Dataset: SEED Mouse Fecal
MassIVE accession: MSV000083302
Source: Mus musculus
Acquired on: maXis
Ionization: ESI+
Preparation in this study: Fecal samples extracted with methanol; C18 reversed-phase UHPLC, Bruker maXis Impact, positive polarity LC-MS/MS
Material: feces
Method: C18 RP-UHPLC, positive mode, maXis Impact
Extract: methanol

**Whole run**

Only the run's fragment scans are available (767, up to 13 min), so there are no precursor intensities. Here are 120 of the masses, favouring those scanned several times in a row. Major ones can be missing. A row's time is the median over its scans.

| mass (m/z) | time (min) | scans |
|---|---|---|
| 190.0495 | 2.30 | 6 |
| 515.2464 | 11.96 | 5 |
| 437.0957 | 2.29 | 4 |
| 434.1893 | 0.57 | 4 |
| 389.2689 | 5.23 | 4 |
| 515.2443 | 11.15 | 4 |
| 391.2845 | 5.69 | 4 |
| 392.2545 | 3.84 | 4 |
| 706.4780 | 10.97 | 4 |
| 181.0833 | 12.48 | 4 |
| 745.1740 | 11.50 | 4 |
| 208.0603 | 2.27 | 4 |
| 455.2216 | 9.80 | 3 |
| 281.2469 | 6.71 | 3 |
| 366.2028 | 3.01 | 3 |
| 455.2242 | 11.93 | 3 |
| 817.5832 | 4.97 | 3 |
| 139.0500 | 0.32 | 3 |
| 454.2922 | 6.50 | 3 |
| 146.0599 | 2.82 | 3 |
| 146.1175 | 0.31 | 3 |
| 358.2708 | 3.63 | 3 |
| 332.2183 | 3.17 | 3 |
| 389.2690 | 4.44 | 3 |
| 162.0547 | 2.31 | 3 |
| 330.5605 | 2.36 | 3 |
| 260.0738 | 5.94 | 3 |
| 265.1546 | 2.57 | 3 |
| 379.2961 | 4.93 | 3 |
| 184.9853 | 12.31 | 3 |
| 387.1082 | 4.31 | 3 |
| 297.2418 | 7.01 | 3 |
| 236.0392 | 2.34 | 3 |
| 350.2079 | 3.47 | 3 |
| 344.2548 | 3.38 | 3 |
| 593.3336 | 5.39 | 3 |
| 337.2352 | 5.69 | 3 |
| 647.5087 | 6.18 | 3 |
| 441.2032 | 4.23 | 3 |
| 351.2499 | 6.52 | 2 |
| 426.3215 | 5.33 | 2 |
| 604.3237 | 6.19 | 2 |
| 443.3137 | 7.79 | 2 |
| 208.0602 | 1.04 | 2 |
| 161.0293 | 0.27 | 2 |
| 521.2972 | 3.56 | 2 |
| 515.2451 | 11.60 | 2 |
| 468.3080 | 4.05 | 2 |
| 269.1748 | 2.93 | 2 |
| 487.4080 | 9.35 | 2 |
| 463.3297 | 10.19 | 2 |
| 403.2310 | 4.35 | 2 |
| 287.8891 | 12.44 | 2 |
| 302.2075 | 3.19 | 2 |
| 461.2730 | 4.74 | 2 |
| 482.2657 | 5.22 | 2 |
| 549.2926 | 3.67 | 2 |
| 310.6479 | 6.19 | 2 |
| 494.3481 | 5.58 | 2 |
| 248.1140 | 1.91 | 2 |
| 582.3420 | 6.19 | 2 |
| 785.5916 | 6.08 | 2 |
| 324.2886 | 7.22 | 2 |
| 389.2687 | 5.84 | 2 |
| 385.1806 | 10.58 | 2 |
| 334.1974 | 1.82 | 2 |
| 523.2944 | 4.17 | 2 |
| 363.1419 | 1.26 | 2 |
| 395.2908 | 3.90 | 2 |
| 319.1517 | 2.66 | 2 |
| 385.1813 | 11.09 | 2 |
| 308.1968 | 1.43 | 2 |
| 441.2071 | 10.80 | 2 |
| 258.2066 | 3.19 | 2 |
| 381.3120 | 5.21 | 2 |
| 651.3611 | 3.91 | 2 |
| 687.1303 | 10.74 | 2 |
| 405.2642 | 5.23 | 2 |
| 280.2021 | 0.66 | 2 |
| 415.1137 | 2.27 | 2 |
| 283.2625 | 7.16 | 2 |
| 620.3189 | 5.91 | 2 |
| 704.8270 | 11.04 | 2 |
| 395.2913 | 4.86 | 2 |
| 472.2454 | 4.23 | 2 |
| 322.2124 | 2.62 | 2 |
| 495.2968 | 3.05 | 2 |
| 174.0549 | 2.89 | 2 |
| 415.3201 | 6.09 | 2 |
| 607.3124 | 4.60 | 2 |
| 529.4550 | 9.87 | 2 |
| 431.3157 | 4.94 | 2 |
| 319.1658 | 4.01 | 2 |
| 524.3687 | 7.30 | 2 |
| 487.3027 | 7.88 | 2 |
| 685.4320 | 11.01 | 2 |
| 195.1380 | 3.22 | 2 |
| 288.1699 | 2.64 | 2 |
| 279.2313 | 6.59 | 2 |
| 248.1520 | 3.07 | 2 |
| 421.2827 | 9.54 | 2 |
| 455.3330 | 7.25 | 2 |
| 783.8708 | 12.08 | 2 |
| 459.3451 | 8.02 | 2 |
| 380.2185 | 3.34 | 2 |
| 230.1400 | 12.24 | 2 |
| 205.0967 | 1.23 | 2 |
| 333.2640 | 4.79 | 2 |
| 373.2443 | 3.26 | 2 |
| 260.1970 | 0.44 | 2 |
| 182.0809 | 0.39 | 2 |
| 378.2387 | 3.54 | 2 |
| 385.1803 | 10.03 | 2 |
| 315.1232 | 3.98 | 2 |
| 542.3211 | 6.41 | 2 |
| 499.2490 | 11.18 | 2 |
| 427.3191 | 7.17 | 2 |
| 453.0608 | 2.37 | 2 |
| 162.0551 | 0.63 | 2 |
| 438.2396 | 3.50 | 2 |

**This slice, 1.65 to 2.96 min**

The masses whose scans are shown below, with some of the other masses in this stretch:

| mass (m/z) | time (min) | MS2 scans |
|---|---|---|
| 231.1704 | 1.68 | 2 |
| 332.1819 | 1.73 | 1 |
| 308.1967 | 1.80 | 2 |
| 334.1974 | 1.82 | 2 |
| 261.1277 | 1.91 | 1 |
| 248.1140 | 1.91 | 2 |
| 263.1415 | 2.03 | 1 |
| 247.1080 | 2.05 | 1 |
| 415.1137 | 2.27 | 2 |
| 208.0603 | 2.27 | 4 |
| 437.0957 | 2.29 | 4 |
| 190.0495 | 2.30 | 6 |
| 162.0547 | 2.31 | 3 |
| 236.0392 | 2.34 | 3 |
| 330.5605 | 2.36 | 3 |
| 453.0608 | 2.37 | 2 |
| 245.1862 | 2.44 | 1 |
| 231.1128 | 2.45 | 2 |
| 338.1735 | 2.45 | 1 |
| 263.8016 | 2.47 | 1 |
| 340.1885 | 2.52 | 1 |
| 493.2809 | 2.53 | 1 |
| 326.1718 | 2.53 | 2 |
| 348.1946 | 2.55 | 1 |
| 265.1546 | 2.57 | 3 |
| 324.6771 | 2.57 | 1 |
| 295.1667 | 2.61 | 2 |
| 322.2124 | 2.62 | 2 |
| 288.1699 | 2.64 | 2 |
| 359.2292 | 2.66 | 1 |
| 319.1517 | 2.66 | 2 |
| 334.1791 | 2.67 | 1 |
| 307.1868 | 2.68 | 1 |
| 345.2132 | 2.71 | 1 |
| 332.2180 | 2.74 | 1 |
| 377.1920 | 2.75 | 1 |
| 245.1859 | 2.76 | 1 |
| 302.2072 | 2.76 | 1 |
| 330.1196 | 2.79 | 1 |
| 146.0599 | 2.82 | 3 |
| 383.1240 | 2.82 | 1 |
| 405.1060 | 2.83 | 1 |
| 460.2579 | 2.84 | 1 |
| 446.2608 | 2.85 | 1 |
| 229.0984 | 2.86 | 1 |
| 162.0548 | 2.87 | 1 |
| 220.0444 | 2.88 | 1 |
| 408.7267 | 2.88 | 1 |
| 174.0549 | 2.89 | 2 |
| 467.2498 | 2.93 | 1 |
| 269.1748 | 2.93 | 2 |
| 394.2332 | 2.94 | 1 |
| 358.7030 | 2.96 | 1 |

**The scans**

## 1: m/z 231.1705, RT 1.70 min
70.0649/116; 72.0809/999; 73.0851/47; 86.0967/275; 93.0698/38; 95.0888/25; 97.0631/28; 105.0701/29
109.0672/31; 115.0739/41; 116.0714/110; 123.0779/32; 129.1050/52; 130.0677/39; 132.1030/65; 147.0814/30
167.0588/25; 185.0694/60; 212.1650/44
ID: Ion formula probably C11H23N2O3+. The call may need more than this one scan.
Annotated peaks:
70.0649 = C4H8N+
72.0809 = C4H10N+
86.0967 = C5H12N+
116.0714 = C5H10NO2+

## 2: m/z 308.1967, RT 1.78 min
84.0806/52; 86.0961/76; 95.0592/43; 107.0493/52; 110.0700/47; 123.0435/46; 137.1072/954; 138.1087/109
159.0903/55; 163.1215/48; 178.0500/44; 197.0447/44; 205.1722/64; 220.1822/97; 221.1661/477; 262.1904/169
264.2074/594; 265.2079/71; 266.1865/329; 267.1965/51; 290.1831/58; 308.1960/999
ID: Likely formula C16H25N3O3 ([M+H]+, ion C16H26N3O3+). Class: Carboxylic acids and derivatives. This scan alone may not settle the call.
Annotated peaks:
84.0806 = C5H10N+
86.0961 = C5H12N+
107.0493 = C7H7O+
123.0435 = C7H7O2+
137.1072 = C8H13N2+
178.0500 = C9H8NO3+
220.1822 = C15H24O+•
262.1904 = C15H24N3O+
264.2074 = C15H26N3O+
266.1865 = C14H24N3O2+
308.1960 = C16H26N3O3+ (precursor)

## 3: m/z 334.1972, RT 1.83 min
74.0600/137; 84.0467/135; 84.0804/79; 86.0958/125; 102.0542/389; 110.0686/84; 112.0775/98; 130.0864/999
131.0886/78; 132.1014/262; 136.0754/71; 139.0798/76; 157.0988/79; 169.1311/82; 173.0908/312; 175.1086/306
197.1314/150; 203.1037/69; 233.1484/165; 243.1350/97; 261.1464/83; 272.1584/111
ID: Small ions: 136.0754 C8H10NO+, 130.0864 C6H12NO2+, 102.0542 C4H8NO2+, 86.0958 C5H12N+, 84.0804 C5H10N+, 74.0600 C3H8NO+. Formula: undetermined. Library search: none.

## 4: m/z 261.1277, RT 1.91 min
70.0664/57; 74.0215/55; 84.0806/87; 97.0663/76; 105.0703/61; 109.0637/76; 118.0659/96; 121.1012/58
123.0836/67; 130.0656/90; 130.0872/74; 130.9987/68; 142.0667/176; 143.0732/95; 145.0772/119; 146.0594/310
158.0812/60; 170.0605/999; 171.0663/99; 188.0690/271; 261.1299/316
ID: Ion formula probably C11H21N2O3S+. The call may need more than this one scan. Some main peaks are unassigned, so the spectrum may be mixed.

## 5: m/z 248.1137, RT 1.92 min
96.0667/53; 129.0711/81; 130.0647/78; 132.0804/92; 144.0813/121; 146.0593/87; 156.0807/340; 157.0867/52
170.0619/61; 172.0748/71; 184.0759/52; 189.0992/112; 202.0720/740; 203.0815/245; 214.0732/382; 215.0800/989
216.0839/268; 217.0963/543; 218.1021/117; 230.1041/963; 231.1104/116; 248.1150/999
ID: Likely formula C11H13N5O2 ([M+H]+, ion C11H14N5O2+).
Annotated peaks:
130.0647 = C9H8N+
132.0804 = C9H10N+
146.0593 = C9H8NO+
202.0720 = C9H8N5O+
215.0800 = C10H9N5O+•
217.0963 = C10H11N5O+•
230.1041 = C11H12N5O+
248.1150 = C11H14N5O2+ (precursor)
Candidates for C11H13N5O2 [M+H]+, with the chance of each:
0.14 CC(CO)c1cn2c3nc[nH]c3c(=O)n(C)c2n1 (in silico)
0.86 none of these

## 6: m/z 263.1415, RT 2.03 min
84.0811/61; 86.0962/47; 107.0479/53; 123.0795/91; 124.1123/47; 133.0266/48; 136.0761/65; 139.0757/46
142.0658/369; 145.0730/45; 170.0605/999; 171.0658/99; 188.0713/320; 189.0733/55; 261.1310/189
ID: Small ions: 84.0811 C5H10N+. Formula: undetermined. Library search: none.

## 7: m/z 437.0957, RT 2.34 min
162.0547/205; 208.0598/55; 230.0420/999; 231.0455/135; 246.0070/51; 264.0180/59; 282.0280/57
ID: Ion formula probably C20H18N2NaO8+.
Annotated peaks:
162.0547 = C9H8NO2+
208.0598 = C10H10NO4+
230.0420 = C10H9NNaO4+

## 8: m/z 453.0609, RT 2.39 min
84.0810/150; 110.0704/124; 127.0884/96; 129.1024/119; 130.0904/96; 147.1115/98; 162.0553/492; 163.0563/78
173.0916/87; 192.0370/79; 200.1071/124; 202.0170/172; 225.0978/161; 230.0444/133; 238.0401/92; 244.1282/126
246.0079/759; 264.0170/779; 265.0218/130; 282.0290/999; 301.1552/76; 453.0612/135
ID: Small ions: 173.0916 C7H13N2O3+, 129.1024 C6H13N2O+, 110.0704 C5H8N3+, 84.0810 C5H10N+. Formula: undetermined. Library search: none.

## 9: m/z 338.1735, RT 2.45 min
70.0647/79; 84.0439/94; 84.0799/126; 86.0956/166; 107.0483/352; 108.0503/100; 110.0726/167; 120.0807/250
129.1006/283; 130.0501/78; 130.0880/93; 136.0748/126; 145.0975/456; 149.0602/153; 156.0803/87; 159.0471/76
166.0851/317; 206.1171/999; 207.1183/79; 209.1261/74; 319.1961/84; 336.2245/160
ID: Small ions: 156.0803 C11H10N+, 130.0501 C5H8NO3+, 120.0807 C8H10N+, 86.0956 C5H12N+, 84.0799 C5H10N+, 84.0439 C4H6NO+, 70.0647 C4H8N+. Formula: undetermined. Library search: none.

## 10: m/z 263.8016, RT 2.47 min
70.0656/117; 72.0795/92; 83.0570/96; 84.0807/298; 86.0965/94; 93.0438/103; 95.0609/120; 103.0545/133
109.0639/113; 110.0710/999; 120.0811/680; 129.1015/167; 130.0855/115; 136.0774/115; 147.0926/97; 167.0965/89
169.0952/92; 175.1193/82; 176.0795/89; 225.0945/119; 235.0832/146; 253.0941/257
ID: Formula: undetermined. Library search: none.

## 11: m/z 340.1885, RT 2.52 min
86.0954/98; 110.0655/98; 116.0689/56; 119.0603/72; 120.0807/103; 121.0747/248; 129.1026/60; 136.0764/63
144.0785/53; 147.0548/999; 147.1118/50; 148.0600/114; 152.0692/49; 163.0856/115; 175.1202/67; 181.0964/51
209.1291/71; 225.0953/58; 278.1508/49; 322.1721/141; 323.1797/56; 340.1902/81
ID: Ion formula probably C16H26N3O5+. This scan alone may not settle the call.
Annotated peaks:
86.0954 = C5H12N+
119.0603 = C7H7N2+
120.0807 = C8H10N+
129.1026 = C6H13N2O+
136.0764 = C8H10NO+
147.0548 = C8H7N2O+
147.1118 = C6H15N2O2+
163.0856 = C9H11N2O+
181.0964 = C9H13N2O2+
209.1291 = C11H17N2O2+

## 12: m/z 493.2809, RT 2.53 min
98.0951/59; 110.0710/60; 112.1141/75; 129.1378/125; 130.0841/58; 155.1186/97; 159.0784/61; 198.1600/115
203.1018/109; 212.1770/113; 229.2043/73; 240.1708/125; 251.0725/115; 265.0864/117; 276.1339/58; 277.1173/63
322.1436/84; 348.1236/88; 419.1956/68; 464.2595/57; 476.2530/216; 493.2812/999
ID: Tentatively O=C1C2c3cc(ccc3OC2c2ccc(O)cc2)C2CC(O)=NCCCN1CCCCNCCCN2 or a related isomer (C28H36N4O4, [M+H]+). This scan alone may not settle the call.
Annotated peaks:
110.0710 = C5H8N3+
129.1378 = C7H17N2+
155.1186 = C8H15N2O+
159.0784 = C9H9N3+•
198.1600 = C10H20N3O+
203.1018 = C8H15N2O4+
240.1708 = C12H22N3O2+
265.0864 = C17H13O3+
276.1339 = C14H18N3O3+
277.1173 = C14H17N2O4+
322.1436 = C20H20NO3+
348.1236 = C21H18NO4+
419.1956 = C25H27N2O4+
476.2530 = C28H34N3O4+
493.2812 = C28H37N4O4+ (precursor)
Candidates for C28H36N4O4 [M+H]+, with the chance of each:
0.34 O=C1C2c3cc(ccc3OC2c2ccc(O)cc2)C2CC(O)=NCCCN1CCCCNCCCN2
0.10 O=C1CC2NCCCNCCCCN(CCCN1)C(=O)C1c3c(cccc32)OC1c1ccc(O)cc1
0.05 O=C1CC2NCCCNCCCCN(CCCN1)C(=O)C=Cc1ccc(O)c(c1)Oc1ccc2cc1
0.51 none of these

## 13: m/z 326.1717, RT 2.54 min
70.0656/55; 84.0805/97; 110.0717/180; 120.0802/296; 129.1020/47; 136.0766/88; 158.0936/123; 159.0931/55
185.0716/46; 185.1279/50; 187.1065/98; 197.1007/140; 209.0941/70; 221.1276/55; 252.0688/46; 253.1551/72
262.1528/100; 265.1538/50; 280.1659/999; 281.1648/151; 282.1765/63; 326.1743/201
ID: Likely formula C15H23N3O5 ([M+H]+, ion C15H24N3O5+). This scan alone may not settle the call.
Annotated peaks:
70.0656 = C4H8N+
84.0805 = C5H10N+
110.0717 = C5H8N3+
120.0802 = C8H10N+
129.1020 = C6H13N2O+
185.1279 = C9H17N2O2+
187.1065 = C8H15N2O3+
221.1276 = C12H17N2O2+
253.1551 = C13H21N2O3+
265.1538 = C14H21N2O3+
280.1659 = C14H22N3O3+
326.1743 = C15H24N3O5+ (precursor)
Candidates for C15H23N3O5 [M+H]+, with the chance of each:
0.14 O=C(O)CCCCCCCC(=O)NC(Cc1cnc[nH]1)C(=O)O (in silico)
0.86 none of these

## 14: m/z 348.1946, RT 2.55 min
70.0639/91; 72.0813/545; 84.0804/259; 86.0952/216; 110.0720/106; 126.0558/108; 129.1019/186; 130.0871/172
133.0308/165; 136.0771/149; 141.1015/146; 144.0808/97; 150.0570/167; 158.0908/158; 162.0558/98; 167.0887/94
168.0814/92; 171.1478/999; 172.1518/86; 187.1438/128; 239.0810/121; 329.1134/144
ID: Ion formula probably C15H30N3O4S+.

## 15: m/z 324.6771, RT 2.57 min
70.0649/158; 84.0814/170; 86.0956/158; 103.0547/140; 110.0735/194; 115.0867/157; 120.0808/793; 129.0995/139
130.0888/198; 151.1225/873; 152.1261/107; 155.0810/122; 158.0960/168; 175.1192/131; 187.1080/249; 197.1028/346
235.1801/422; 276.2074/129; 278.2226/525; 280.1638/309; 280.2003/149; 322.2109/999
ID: Small ions: 120.0808 C8H10N+, 115.0867 C5H11N2O+, 103.0547 C8H7+, 86.0956 C5H12N+, 84.0814 C5H10N+, 70.0649 C4H8N+. Formula: undetermined. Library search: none.

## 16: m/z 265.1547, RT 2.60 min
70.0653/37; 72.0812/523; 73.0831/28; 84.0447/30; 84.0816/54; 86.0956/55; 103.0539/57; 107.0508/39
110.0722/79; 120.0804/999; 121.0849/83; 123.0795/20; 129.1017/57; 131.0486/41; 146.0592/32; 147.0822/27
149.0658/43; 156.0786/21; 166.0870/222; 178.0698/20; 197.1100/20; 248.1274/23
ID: Likely formula C14H20N2O3 ([M+H]+, ion C14H21N2O3+). Class: Carboxylic acids and derivatives.
Annotated peaks:
72.0812 = C4H10N+
84.0816 = C5H10N+
86.0956 = C5H12N+
103.0539 = C8H7+
120.0804 = C8H10N+
129.1017 = C6H13N2O+
131.0486 = C9H7O+
Candidates for C14H20N2O3 [M+H]+, with the chance of each:
0.10 Valylphenylalanine, CC(C)C(N)C(=O)NC(Cc1ccccc1)C(=O)O
0.90 none of these

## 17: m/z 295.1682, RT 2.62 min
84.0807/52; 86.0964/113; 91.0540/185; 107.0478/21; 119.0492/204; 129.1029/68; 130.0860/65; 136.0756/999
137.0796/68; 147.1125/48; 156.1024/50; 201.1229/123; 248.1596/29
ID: Ion formula probably C12H27N2O4S+. This ion alone may not settle the call.
Annotated peaks:
84.0807 = C5H10N+
86.0964 = C5H12N+
91.0540 = C7H7+
119.0492 = C8H7O+
129.1029 = C6H13N2O+
130.0860 = C6H12NO2+
136.0756 = C8H10NO+
147.1125 = C6H15N2O2+
156.1024 = C8H14NO2+
201.1229 = C9H17N2O3+

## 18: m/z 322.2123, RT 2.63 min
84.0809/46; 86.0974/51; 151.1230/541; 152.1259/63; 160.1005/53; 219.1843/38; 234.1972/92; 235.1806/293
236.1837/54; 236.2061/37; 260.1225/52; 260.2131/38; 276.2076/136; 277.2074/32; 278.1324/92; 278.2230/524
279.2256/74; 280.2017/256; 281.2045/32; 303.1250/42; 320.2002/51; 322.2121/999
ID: Composition C17H28N3O3+; not identified further. This scan alone may not settle the call.
Annotated peaks:
84.0809 = C5H10N+
151.1230 = C9H15N2+
219.1843 = C14H23N2+
235.1806 = C14H23N2O+
276.2076 = C16H26N3O+
278.2230 = C16H28N3O+
280.2017 = C15H26N3O2+
322.2121 = C17H28N3O3+ (precursor)

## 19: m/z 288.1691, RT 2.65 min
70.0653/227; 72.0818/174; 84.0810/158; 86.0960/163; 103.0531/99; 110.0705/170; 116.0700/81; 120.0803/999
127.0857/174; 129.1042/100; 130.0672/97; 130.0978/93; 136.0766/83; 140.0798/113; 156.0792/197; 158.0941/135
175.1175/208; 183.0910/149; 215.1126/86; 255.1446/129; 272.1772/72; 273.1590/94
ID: Small ions: 120.0803 C8H10N+, 116.0700 C5H10NO2+, 110.0705 C5H8N3+, 86.0960 C5H12N+, 84.0810 C5H10N+, 70.0653 C4H8N+. Formula: undetermined. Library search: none.

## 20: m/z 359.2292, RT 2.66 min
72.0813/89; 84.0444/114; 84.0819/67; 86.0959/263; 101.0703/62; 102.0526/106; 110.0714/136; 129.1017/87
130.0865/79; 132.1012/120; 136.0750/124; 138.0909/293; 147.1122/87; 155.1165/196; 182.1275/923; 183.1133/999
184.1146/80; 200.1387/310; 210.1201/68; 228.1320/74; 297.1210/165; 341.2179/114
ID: Tentatively Gln-Val-Leu, CC(C)CC(NC(=O)C(NC(=O)C(N)CCC(N)=O)C(C)C)C(=O)O or a related isomer (C16H30N4O5, [M+H]+).
Annotated peaks:
72.0813 = C4H10N+
84.0444 = C4H6NO+
86.0959 = C5H12N+
101.0703 = C4H9N2O+
110.0714 = C5H8N3+
129.1017 = C6H13N2O+
130.0865 = C6H12NO2+
132.1012 = C6H14NO2+
136.0750 = C8H10NO+
138.0909 = C8H12NO+
147.1122 = C6H15N2O2+
182.1275 = C9H16N3O+
183.1133 = C9H15N2O2+
200.1387 = C9H18N3O2+
341.2179 = C16H29N4O4+
Candidates for C16H30N4O5 [M+H]+, with the chance of each:
0.37 Gln-Val-Leu, CC(C)CC(NC(=O)C(NC(=O)C(N)CCC(N)=O)C(C)C)C(=O)O
0.11 Gln-Val-Ile, CCC(C)C(NC(=O)C(NC(=O)C(N)CCC(N)=O)C(C)C)C(=O)O
0.52 none of these

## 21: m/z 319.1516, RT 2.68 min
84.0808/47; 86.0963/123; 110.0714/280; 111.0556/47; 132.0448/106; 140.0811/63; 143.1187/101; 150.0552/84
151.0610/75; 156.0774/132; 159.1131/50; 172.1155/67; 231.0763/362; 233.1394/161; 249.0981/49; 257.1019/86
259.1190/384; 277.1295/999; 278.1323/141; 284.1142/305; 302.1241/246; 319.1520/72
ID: Ion formula probably C14H19N6O3+. This scan alone may not settle the call.
Annotated peaks:
84.0808 = C5H10N+
86.0963 = C5H12N+
110.0714 = C5H8N3+
111.0556 = C5H7N2O+
132.0448 = C8H6NO+
140.0811 = C6H10N3O+
150.0552 = C8H8NO2+
151.0610 = C6H7N4O+
156.0774 = C6H10N3O2+
159.1131 = C7H15N2O2+
231.0763 = C12H11N2O3+
233.1394 = C12H17N4O+
249.0981 = C11H13N4O3+
257.1019 = C13H13N4O2+
259.1190 = C13H15N4O2+
277.1295 = C13H17N4O3+
284.1142 = C14H14N5O2+
302.1241 = C14H16N5O3+
319.1520 = C14H19N6O3+ (precursor)

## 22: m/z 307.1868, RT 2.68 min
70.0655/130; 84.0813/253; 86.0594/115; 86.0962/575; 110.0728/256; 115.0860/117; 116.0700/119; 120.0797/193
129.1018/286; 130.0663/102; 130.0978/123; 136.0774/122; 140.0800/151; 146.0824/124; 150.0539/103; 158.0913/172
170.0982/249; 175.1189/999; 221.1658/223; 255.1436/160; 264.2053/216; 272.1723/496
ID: Small ions: 116.0700 C5H10NO2+, 115.0860 C5H11N2O+, 86.0962 C5H12N+, 86.0594 C4H8NO+, 84.0813 C5H10N+, 70.0655 C4H8N+. Formula: undetermined. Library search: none.

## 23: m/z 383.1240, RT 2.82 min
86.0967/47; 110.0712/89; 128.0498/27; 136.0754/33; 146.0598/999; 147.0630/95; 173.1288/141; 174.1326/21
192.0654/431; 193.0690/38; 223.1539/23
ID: [2M+H]+ of C10H9NO3; best candidate, uncertain: (2-oxo-2,3-dihydro-1H-indol-3-yl)acetic acid, O=C(O)CC1C(O)=Nc2ccccc21. This ion alone may not settle the call.
Annotated peaks:
146.0598 = C9H8NO+
192.0654 = C10H10NO3+

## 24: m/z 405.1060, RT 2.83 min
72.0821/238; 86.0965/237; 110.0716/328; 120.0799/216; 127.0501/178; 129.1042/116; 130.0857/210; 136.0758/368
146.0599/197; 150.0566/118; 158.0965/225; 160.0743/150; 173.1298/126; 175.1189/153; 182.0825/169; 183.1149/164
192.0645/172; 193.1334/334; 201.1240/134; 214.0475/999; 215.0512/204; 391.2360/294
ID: Elutes with scan 23, and the two masses fit one molecule, C10H9NO3, as [2M+H]+ there and [2M+Na]+ here. Likely (2-oxo-2,3-dihydro-1H-indol-3-yl)acetic acid, O=C(O)CC1C(O)=Nc2ccccc21 (C10H9NO3, [2M+Na]+). This ion alone may not settle the call.
Annotated peaks:
120.0799 = C8H10N+
127.0501 = C5H7N2O2+
130.0857 = C6H12NO2+
136.0758 = C8H10NO+
146.0599 = C9H8NO+ from *CC1C(O)=Nc2ccccc21
158.0965 = C11H12N+
192.0645 = C10H10NO3+
214.0475 = C10H9NNaO3+

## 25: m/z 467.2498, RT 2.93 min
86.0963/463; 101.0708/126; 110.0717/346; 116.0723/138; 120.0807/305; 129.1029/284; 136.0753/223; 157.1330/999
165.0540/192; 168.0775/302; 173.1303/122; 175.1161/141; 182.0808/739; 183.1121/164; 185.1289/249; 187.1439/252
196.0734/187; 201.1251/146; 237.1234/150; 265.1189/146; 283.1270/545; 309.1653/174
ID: Ion formula probably C22H35N4O7+.
Annotated peaks:
86.0963 = C5H12N+
101.0708 = C4H9N2O+
110.0717 = C5H8N3+
120.0807 = C8H10N+
129.1029 = C6H13N2O+
136.0753 = C8H10NO+
157.1330 = C8H17N2O+
165.0540 = C9H9O3+
168.0775 = C9H12O3+•
182.0808 = C9H12NO3+
183.1121 = C9H15N2O2+
185.1289 = C9H17N2O2+
187.1439 = C9H19N2O2+
201.1251 = C12H15N3+•
237.1234 = C12H17N2O3+
265.1189 = C13H17N2O4+
283.1270 = C13H19N2O5+
309.1653 = C12H25N2O7+

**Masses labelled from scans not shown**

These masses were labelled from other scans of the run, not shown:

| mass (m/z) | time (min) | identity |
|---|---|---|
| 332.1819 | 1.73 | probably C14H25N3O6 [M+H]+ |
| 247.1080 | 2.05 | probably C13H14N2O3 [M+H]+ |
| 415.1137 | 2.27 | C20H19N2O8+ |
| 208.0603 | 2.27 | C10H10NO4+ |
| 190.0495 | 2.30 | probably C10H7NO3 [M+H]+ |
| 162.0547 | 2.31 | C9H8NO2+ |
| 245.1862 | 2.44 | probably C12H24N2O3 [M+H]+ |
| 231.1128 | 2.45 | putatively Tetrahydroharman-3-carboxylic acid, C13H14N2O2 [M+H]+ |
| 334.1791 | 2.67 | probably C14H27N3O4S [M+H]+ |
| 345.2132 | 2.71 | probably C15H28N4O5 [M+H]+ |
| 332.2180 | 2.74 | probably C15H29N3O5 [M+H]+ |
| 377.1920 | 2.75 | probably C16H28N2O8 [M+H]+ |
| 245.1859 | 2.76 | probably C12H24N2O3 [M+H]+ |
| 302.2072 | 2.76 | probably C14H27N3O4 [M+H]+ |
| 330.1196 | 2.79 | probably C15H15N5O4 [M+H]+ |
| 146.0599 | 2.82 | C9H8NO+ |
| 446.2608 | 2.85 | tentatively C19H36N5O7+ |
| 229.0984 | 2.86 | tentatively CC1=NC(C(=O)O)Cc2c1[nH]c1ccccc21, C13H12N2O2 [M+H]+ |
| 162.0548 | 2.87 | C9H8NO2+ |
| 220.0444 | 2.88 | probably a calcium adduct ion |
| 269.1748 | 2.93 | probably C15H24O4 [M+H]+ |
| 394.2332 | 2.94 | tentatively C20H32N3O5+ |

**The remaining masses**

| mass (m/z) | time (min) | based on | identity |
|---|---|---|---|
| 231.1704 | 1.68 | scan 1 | tentatively C11H23N2O3+ |
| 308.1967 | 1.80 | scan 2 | probably C16H25N3O3 [M+H]+ |
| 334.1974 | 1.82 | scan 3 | not assigned |
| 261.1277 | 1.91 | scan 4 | tentatively C11H21N2O3S+ (the spectrum may be mixed) |
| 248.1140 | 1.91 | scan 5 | probably C11H13N5O2 [M+H]+ |
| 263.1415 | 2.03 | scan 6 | not assigned |
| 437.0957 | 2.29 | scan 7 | tentatively C20H18N2NaO8+ |
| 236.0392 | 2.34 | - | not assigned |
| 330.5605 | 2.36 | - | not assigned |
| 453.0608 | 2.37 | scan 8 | not assigned |
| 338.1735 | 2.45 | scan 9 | not assigned |
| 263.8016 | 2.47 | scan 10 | not assigned |
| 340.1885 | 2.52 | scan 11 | tentatively C16H26N3O5+ |
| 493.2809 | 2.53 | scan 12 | tentatively O=C1C2c3cc(ccc3OC2c2ccc(O)cc2)C2CC(O)=NCCCN1CCCCNCCCN2 or an isomer, C28H36N4O4 [M+H]+ |
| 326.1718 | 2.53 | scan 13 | probably C15H23N3O5 [M+H]+ |
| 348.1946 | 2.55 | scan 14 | tentatively C15H30N3O4S+ |
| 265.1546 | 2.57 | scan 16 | probably C14H20N2O3 [M+H]+ |
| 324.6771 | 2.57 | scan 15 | not assigned |
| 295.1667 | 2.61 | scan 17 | tentatively C12H27N2O4S+ |
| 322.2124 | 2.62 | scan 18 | probably C17H28N3O3+ |
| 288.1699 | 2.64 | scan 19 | not assigned |
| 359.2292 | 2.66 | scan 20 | tentatively Gln-Val-Leu or an isomer, C16H30N4O5 [M+H]+ |
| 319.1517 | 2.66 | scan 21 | tentatively C14H19N6O3+ |
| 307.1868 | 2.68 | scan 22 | not assigned |
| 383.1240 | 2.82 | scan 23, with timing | probably [2M+H]+ of the molecule that gives 405.1060 (likely (2-oxo-2,3-dihydro-1H-indol-3-yl)acetic acid) |
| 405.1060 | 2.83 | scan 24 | likely (2-oxo-2,3-dihydro-1H-indol-3-yl)acetic acid, C10H9NO3 [2M+Na]+ |
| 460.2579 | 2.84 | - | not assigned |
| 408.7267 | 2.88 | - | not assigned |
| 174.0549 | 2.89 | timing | probably [M+H-H2O]+ of the molecule that gives 405.1060 (likely (2-oxo-2,3-dihydro-1H-indol-3-yl)acetic acid) |
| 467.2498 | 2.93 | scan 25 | tentatively C22H35N4O7+ |
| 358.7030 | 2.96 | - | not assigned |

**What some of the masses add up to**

- At 2.83 min, 3 masses probably come from one molecule, likely (2-oxo-2,3-dihydro-1H-indol-3-yl)acetic acid (C10H9NO3): 405.1060 [2M+Na]+, 174.0549 [M+H-H2O]+ and 383.1240 [2M+H]+.